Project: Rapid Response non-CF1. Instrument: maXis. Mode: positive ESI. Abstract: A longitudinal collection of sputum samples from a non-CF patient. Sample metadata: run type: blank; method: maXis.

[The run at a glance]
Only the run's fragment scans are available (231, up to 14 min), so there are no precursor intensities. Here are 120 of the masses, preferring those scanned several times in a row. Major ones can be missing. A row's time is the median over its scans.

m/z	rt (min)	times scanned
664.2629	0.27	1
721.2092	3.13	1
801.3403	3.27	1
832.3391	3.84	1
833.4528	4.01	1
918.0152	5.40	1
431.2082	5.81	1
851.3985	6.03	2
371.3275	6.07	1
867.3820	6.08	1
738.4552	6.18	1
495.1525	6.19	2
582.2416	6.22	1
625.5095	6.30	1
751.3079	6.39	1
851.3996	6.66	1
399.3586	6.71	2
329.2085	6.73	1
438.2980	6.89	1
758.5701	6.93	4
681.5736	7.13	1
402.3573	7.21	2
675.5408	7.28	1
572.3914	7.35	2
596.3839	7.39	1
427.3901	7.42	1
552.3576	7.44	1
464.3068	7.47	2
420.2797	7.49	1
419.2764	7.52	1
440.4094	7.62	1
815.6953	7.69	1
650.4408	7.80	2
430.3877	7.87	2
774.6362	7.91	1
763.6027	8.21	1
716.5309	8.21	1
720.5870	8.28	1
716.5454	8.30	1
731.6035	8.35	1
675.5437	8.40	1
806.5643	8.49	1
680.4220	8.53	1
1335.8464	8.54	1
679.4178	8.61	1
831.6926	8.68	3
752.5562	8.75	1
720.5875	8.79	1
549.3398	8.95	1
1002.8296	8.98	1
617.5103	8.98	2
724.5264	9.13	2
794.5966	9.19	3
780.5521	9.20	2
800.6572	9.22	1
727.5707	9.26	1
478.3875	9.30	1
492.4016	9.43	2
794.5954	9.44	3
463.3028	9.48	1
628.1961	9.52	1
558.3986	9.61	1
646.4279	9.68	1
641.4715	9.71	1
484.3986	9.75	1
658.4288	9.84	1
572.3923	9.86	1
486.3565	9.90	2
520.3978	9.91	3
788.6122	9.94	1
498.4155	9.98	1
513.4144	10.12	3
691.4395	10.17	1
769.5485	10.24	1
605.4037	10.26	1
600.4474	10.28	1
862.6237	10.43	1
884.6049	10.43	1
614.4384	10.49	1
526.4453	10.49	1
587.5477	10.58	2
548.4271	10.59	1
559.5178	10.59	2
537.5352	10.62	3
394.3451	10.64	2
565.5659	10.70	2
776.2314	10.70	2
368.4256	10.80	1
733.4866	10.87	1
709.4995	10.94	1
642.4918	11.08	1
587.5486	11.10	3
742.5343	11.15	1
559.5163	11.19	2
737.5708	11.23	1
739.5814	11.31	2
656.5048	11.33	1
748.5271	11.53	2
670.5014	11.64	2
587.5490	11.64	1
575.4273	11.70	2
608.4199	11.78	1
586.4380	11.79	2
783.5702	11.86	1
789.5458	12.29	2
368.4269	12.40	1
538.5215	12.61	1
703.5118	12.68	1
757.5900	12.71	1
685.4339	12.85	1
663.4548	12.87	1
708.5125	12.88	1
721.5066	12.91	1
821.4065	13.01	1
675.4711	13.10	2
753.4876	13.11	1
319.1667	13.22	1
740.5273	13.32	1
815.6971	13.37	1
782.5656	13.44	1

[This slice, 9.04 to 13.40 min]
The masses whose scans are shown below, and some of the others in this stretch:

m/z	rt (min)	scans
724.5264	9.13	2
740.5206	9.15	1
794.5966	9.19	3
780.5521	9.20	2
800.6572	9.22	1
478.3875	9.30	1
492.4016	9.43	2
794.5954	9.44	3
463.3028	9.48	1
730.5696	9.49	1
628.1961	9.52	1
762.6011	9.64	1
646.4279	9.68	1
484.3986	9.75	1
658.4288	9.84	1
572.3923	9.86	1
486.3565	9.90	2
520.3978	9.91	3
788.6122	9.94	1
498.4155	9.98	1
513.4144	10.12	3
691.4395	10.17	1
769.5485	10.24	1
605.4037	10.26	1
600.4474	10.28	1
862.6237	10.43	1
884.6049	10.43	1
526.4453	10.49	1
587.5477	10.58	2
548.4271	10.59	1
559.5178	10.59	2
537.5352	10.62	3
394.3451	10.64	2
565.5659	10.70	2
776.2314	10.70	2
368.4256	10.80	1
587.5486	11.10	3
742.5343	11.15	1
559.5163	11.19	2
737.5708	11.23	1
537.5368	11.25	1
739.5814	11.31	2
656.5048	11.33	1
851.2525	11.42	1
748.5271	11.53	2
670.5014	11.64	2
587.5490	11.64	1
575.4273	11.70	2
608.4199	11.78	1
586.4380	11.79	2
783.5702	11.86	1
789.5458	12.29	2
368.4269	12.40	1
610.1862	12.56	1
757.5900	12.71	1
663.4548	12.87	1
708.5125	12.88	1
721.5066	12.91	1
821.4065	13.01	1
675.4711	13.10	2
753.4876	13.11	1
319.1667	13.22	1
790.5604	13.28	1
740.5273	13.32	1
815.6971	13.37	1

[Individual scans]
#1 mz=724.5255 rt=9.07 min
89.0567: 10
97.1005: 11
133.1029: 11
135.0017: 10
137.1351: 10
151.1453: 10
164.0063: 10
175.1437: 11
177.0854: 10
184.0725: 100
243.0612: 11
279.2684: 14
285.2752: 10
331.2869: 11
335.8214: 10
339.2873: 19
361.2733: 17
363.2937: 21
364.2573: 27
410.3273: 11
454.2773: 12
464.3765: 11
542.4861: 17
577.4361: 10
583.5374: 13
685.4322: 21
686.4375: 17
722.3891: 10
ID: Tentative composition C41H75NO7P+.
Peaks: 97.1005 C7H13+; 243.0612 C7H16O7P+; 279.2684 C19H35O+; 331.2869 C22H37NO+•; 339.2873 C21H39O3+; 361.2733 C23H37O3+; 363.2937 C26H37N+•; 410.3273 C24H44NO4+; 577.4361 C35H62O4P+

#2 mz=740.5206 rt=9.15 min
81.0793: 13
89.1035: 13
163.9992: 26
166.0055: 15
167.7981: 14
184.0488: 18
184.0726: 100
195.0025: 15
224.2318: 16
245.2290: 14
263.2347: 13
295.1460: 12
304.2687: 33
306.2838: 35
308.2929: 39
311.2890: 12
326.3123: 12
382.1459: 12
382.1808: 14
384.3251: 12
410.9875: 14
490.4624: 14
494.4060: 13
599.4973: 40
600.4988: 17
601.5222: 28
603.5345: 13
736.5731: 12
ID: Tentative composition C41H75NO8P+.

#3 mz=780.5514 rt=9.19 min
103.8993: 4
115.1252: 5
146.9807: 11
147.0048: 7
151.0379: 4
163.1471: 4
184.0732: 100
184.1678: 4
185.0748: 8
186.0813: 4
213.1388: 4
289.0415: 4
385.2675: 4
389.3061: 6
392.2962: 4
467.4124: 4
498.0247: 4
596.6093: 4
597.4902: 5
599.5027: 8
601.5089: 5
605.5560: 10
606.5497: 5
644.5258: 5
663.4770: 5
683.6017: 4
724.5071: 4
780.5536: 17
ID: Likely the lipid PC 36:5 (C44H78NO8P, [M+H]+).
Peaks: 147.0048 CH8O6P+; 389.3061 C25H41O3+; 599.5027 C39H67O4+; 644.5258 C40H70NO5+; 780.5536 C44H79NO8P+ precursor

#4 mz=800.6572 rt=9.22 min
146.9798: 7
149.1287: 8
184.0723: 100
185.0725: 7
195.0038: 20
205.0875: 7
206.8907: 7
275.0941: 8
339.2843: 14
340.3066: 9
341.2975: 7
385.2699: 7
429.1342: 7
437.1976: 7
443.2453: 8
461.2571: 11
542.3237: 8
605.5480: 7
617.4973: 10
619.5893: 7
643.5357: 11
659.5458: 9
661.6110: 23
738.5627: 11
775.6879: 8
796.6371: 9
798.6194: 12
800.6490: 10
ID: A weak lead: PC O-38:2, C46H90NO7P, [M+H]+.
Peaks: 385.2699 C18H42O6P+; 605.5480 C39H73O4+; 661.6110 C43H81O4+; 800.6490 C46H91NO7P+ precursor

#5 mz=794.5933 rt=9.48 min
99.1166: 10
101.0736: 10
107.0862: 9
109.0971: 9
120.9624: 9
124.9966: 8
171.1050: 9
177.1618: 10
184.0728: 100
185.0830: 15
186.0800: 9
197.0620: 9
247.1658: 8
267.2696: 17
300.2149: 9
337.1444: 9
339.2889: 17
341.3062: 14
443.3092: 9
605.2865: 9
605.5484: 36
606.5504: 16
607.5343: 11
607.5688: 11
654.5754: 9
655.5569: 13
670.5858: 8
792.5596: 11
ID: Tentative composition C42H85NO10P+.
Peaks: 99.1166 C7H15+; 107.0862 C8H11+; 185.0830 C12H11NO+•; 300.2149 C16H30NO4+; 339.2889 C21H39O3+; 341.3062 C21H41O3+; 605.5484 C39H73O4+; 607.5343 C41H69NO2+•; 607.5688 C39H75O4+; 670.5858 C40H81NO4P+

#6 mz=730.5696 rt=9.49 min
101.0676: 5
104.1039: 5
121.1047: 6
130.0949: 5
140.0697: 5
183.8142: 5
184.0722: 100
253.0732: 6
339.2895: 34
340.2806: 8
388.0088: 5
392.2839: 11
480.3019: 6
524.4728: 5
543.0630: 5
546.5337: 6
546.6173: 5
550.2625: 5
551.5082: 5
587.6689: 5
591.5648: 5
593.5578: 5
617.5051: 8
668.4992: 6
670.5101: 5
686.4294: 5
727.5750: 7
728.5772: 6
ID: Tentative composition C41H81NO7P+.
Peaks: 140.0697 C7H10NO2+; 339.2895 C21H39O3+; 617.5051 C39H70O3P+; 668.4992 C38H71NO6P+

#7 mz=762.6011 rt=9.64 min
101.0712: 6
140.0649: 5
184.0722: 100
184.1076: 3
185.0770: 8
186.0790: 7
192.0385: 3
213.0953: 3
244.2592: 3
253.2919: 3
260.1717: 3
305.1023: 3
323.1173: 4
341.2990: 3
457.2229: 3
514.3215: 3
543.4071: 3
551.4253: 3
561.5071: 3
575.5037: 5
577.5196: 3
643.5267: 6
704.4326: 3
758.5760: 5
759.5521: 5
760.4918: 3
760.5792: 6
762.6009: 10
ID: Likely formula C42H84NO8P ([M+H]+, ion C42H85NO8P+). Class: Glycerophospholipids.
Peaks: 643.5267 C41H71O5+; 762.6009 C42H85NO8P+ precursor

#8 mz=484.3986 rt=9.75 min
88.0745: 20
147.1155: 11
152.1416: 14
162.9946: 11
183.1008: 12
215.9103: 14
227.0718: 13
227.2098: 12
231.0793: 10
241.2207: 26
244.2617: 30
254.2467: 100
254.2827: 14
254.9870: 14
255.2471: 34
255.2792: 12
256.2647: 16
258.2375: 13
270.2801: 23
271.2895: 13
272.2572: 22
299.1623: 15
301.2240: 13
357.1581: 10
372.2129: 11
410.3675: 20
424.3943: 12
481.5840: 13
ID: Tentative composition C28H54NO5+.

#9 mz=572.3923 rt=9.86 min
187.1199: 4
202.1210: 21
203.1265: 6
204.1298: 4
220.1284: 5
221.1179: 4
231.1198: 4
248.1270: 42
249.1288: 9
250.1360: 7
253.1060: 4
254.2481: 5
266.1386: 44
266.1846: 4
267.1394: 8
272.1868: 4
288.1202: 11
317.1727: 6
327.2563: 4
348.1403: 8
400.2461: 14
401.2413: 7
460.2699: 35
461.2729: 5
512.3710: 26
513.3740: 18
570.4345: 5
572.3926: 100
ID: Tentative composition C32H55NNaO6+.
Peaks: 202.1210 C11H17NNaO+; 221.1179 C13H17O3+; 231.1198 C9H20NaO5+; 248.1270 C14H18NO3+; 250.1360 C18H18O+•; 253.1060 C13H17O5+; 254.2481 C16H32NO+; 266.1386 C14H20NO4+; 272.1868 C14H26NO4+; 288.1202 C14H19NNaO4+; 327.2563 C22H33NO+•; 348.1403 C16H23NNaO6+; 400.2461 C22H35NNaO4+; 512.3710 C30H51NNaO4+ (loss of C2H4O2); 572.3926 C32H55NNaO6+ precursor

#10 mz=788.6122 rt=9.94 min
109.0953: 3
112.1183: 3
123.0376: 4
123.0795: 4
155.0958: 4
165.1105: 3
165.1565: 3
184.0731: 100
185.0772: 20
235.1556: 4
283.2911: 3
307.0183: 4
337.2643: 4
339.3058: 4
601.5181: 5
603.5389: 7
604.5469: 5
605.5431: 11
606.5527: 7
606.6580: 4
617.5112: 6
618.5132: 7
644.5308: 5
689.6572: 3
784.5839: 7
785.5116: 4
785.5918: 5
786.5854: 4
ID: Likely formula C44H86NO8P ([M+H]+, ion C44H87NO8P+). Class: Glycerophospholipids.
Peaks: 123.0795 C8H11O+

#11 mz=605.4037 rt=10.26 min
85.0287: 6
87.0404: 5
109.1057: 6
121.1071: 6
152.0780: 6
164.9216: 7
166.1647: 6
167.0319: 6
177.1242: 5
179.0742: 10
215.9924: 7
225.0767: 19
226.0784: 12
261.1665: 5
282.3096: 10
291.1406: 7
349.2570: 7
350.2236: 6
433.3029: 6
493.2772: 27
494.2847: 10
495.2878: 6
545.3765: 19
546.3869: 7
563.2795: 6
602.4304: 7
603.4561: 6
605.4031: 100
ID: Tentative composition C33H58NaO8+. Another ion of the same compound would help confirm this.

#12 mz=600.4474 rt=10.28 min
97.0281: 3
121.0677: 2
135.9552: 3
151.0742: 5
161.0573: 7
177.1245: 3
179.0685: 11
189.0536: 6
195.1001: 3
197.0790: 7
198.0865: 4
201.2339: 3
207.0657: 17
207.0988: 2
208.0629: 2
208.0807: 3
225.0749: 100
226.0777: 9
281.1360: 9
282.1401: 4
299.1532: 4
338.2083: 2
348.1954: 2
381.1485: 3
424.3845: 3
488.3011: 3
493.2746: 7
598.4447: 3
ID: Likely formula C33H58O8 ([M+NH4]+, ion C33H62NO8+). Class: Carboxylic acids and derivatives.
Peaks: 151.0742 C9H11O2+; 189.0536 C11H9O3+; 207.0657 C11H11O4+; 225.0749 C11H13O5+

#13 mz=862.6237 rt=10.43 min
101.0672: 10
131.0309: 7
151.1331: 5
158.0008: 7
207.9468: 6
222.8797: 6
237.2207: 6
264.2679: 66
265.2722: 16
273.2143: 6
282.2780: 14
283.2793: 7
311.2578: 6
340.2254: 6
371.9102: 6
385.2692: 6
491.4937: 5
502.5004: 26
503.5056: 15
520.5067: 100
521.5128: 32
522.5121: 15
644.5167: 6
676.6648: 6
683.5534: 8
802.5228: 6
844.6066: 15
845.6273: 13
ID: A weak lead: Hex2Cer 34:1;O2, C46H87NO13, [M+H]+.
Peaks: 237.2207 C16H29O+; 264.2679 C18H34N+; 282.2780 C18H36NO+; 311.2578 C19H35O3+; 340.2254 C22H30NO2+; 502.5004 C34H64NO+; 520.5067 C34H66NO2+

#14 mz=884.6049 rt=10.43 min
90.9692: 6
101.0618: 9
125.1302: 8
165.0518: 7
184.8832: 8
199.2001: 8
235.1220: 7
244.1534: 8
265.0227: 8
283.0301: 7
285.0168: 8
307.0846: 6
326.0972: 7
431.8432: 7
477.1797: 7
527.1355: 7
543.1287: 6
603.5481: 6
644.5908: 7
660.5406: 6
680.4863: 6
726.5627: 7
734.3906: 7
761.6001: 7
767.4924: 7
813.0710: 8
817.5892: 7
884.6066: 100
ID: Elutes with scan 13, and the two masses fit one molecule, C46H87NO13, as [M+H]+ there and [M+Na]+ here. So this ion is probably C46H87NNaO13+.

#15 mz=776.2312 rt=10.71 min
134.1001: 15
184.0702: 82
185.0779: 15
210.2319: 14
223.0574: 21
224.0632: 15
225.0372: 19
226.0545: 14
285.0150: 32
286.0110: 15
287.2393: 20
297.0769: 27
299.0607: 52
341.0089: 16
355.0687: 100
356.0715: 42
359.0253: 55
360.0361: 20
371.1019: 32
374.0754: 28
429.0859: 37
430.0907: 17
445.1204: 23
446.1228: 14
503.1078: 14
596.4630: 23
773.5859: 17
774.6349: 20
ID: Reads as siloxane background ion. This scan alone may not settle the call.

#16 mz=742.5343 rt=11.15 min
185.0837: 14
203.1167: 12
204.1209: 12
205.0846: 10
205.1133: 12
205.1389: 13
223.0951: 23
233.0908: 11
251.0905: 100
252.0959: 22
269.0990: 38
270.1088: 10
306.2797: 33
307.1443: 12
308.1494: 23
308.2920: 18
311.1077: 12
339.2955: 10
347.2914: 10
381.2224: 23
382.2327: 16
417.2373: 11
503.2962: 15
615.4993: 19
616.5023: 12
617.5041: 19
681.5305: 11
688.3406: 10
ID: Tentative composition C41H77NO8P+.
Peaks: 185.0837 C12H11NO+•; 205.0846 C12H13O3+; 223.0951 C12H15O4+; 251.0905 C13H15O5+; 270.1088 C9H21NO6P+; 306.2797 C20H36NO+; 307.1443 C17H24O3P+; 308.1494 C16H22NO5+; 381.2224 C28H29O+; 382.2327 C17H37NO6P+; 417.2373 C21H38O6P+; 615.4993 C39H67O5+; 616.5023 C35H71NO5P+; 617.5041 C39H70O3P+

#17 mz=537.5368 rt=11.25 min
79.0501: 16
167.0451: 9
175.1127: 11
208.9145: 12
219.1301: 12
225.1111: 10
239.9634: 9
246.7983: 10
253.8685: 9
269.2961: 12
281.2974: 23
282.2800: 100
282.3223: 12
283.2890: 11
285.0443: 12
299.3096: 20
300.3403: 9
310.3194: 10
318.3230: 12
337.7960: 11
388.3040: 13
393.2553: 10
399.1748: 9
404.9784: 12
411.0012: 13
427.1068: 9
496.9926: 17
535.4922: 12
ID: Composition C34H69N2O2+; not identified further. This scan alone may not settle the call.

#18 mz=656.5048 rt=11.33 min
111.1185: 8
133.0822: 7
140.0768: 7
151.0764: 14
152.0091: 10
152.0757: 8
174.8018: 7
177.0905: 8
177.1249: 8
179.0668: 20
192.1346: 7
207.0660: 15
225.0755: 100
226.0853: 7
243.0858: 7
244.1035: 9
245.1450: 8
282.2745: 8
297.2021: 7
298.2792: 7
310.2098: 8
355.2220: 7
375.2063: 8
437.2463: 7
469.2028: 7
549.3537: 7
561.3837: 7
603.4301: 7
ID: Tentative composition C37H70NO8+. This scan alone may not settle the call.
Peaks: 177.0905 C11H13O2+; 207.0660 C11H11O4+; 225.0755 C11H13O5+; 226.0853 C14H12NO2+; 243.0858 C11H15O6+; 244.1035 C7H18NO8+

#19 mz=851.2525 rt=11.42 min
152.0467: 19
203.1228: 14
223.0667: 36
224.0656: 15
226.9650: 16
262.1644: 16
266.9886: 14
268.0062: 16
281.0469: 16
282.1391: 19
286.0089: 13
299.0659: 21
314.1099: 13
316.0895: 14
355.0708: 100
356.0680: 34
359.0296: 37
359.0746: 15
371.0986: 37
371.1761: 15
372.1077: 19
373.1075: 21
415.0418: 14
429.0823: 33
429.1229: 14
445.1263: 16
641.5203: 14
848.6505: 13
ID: Tentative composition C44H44NaO16+.
Peaks: 152.0467 C8H8O3+•; 268.0062 C7H8O11+•; 281.0469 C7H14NaO10+; 299.0659 C18H12NaO3+; 314.1099 C25H14+•; 356.0680 C22H12O5+•; 371.0986 C16H19O10+; 373.1075 C23H17O5+

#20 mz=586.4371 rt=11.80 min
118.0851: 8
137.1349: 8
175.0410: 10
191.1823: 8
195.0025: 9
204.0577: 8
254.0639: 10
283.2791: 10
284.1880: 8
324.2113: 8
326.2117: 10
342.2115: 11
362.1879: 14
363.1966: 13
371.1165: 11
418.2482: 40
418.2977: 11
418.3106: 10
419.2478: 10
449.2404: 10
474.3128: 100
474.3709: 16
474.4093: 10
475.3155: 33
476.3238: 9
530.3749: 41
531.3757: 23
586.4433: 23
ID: Tentative composition C38H56N3O2+.
Peaks: 326.2117 C21H28NO2+; 362.1879 C22H24N3O2+; 418.2482 C26H32N3O2+; 418.2977 C28H38N2O+•; 418.3106 C29H40NO+; 474.3128 C30H40N3O2+; 474.3709 C33H48NO+; 474.4093 C34H52N+; 476.3238 C30H42N3O2+; 530.3749 C34H48N3O2+ (loss of C4H8)

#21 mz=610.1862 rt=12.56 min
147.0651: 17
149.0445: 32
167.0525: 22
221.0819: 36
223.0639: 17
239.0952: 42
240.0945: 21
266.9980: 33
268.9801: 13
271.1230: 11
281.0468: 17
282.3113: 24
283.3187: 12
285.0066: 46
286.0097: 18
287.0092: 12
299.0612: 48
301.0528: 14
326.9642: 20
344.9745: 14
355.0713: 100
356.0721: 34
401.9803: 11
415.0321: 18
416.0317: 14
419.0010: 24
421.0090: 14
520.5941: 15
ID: Reads as siloxane background ion. This scan alone may not settle the call.

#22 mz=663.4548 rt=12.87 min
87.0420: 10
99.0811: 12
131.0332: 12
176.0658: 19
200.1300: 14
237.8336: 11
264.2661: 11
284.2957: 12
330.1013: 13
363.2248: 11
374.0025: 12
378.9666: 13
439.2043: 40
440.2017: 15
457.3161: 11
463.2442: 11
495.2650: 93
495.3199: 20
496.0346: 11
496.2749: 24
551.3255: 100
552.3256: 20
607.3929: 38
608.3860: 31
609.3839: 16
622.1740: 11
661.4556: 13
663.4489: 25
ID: Composition C42H64O4P+; not identified further.
Chance of each structure for C42H63O4P [M+H]+: Tris(2,4-di-tert-butylphenyl)phosphate, CC(C)(C)c1ccc(OP(=O)(Oc2ccc(C(C)(C)C)cc2C(C)(C)C)Oc2ccc(C(C)(C)C)cc2C(C)(C)C)c(C(C)(C)C)c1: 19%; tris(2,6-ditert-butylphenyl) phosphate, CC(C)(C)c1cccc(C(C)(C)C)c1OP(=O)(Oc1c(C(C)(C)C)cccc1C(C)(C)C)Oc1c(C(C)(C)C)cccc1C(C)(C)C: 5%; tris(2,5-ditert-butylphenyl) phosphate, CC(C)(C)c1ccc(C(C)(C)C)c(OP(=O)(Oc2cc(C(C)(C)C)ccc2C(C)(C)C)Oc2cc(C(C)(C)C)ccc2C(C)(C)C)c1: 4%; none of these: 72%
Peaks: 99.0811 C6H11O+; 330.1013 C18H19O4P+•; 439.2043 C26H32O4P+; 495.2650 C30H40O4P+; 496.2749 C30H41O4P+•; 551.3255 C34H48O4P+; 607.3929 C38H56O4P+ (loss of C4H8); 663.4489 C42H64O4P+ precursor

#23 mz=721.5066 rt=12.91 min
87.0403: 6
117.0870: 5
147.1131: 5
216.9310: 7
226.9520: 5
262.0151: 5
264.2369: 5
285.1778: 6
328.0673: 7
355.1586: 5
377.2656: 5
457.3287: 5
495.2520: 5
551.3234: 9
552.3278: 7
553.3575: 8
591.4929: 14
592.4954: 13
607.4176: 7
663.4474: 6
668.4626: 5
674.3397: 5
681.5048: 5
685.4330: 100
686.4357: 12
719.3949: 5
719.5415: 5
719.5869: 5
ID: Tentative composition C44H70N2O4P+. Another ion of the same compound would help confirm this. Much of the strong signal is not assigned to this ion.

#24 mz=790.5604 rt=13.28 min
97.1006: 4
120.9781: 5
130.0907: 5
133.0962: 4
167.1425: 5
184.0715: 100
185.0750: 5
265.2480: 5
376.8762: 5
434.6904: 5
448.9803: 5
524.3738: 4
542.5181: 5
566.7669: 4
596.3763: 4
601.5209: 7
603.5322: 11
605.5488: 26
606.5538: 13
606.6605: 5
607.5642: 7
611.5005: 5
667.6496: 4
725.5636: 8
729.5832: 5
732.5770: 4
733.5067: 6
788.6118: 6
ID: Composition C42H81NO10P+; not identified further.

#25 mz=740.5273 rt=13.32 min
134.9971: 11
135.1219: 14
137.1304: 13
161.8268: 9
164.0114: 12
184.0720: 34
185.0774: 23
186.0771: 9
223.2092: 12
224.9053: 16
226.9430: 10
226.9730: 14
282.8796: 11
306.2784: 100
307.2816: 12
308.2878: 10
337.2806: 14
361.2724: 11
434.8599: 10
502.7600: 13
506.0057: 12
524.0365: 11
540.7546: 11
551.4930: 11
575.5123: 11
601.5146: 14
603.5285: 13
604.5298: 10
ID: Tentative composition C41H75NO8P+. Class: Glycerophospholipids.
Peaks: 164.0114 C4H7NO4P+; 306.2784 C20H36NO+; 361.2724 C23H37O3+; 601.5146 C39H69O4+; 604.5298 C38H70NO4+

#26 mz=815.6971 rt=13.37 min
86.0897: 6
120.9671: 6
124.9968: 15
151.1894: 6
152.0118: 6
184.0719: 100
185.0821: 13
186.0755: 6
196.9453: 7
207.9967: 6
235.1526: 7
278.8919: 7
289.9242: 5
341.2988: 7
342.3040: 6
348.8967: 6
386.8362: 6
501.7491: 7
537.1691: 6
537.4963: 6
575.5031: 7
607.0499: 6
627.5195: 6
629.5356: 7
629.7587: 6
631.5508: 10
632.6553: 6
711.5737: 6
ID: Tentative composition C47H96N2O6P+.

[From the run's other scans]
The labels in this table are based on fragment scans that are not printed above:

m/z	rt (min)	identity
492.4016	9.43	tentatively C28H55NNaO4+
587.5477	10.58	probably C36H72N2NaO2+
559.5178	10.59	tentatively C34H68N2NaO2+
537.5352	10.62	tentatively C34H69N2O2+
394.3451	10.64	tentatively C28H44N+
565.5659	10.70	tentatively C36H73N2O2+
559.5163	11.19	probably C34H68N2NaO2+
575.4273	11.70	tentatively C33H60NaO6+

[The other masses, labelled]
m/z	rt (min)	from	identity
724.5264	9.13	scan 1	tentatively C41H75NO7P+
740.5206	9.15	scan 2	tentatively C41H75NO8P+
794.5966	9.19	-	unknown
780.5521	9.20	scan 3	likely PC 36:5, C44H78NO8P [M+H]+
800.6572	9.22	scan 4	tentatively PC O-38:2, C46H90NO7P [M+H]+
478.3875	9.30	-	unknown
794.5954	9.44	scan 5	tentatively C42H85NO10P+
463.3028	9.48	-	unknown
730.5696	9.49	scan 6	tentatively C41H81NO7P+
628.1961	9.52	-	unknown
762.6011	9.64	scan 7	probably C42H84NO8P [M+H]+
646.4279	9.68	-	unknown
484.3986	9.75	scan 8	tentatively C28H54NO5+
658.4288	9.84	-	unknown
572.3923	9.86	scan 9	tentatively C32H55NNaO6+
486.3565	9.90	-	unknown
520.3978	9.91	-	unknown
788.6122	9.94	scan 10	probably C44H86NO8P [M+H]+
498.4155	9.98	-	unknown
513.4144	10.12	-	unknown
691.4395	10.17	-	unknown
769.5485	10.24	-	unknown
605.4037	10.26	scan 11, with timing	probably [M+Na]+ of the molecule that gives 600.4474 (C33H58O8)
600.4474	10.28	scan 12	probably C33H58O8 [M+NH4]+
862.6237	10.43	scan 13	tentatively Hex2Cer 34:1;O2, C46H87NO13 [M+H]+
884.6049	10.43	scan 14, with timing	probably [M+Na]+ of the molecule that gives 862.6237 (tentatively Hex2Cer 34:1;O2)
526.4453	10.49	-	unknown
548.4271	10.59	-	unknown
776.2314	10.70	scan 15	probably a siloxane background ion
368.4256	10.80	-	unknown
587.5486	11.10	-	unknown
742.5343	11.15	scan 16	tentatively C41H77NO8P+
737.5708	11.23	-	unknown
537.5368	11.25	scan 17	probably C34H69N2O2+
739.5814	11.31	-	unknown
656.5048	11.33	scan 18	tentatively C37H70NO8+
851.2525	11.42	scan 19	tentatively C44H44NaO16+
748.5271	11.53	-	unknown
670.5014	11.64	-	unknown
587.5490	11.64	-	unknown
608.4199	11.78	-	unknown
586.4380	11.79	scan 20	tentatively C38H56N3O2+
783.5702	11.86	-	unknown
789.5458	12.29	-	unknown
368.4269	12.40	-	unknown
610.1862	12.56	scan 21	probably a siloxane background ion
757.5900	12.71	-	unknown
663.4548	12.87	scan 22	C42H64O4P+
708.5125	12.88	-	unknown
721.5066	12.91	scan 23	tentatively C44H70N2O4P+ (the spectrum may be mixed)
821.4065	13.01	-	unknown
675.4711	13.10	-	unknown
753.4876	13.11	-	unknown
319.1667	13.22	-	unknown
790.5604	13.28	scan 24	probably C42H81NO10P+
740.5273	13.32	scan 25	tentatively C41H75NO8P+
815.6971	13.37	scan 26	tentatively C47H96N2O6P+

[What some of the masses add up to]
- At 10.28 min, 2 masses probably come from one molecule, C33H58O8: 600.4474 [M+NH4]+ and 605.4037 [M+Na]+.
- At 10.43 min, 2 masses probably come from one molecule, tentatively Hex2Cer 34:1;O2 (C46H87NO13): 862.6237 [M+H]+ and 884.6049 [M+Na]+.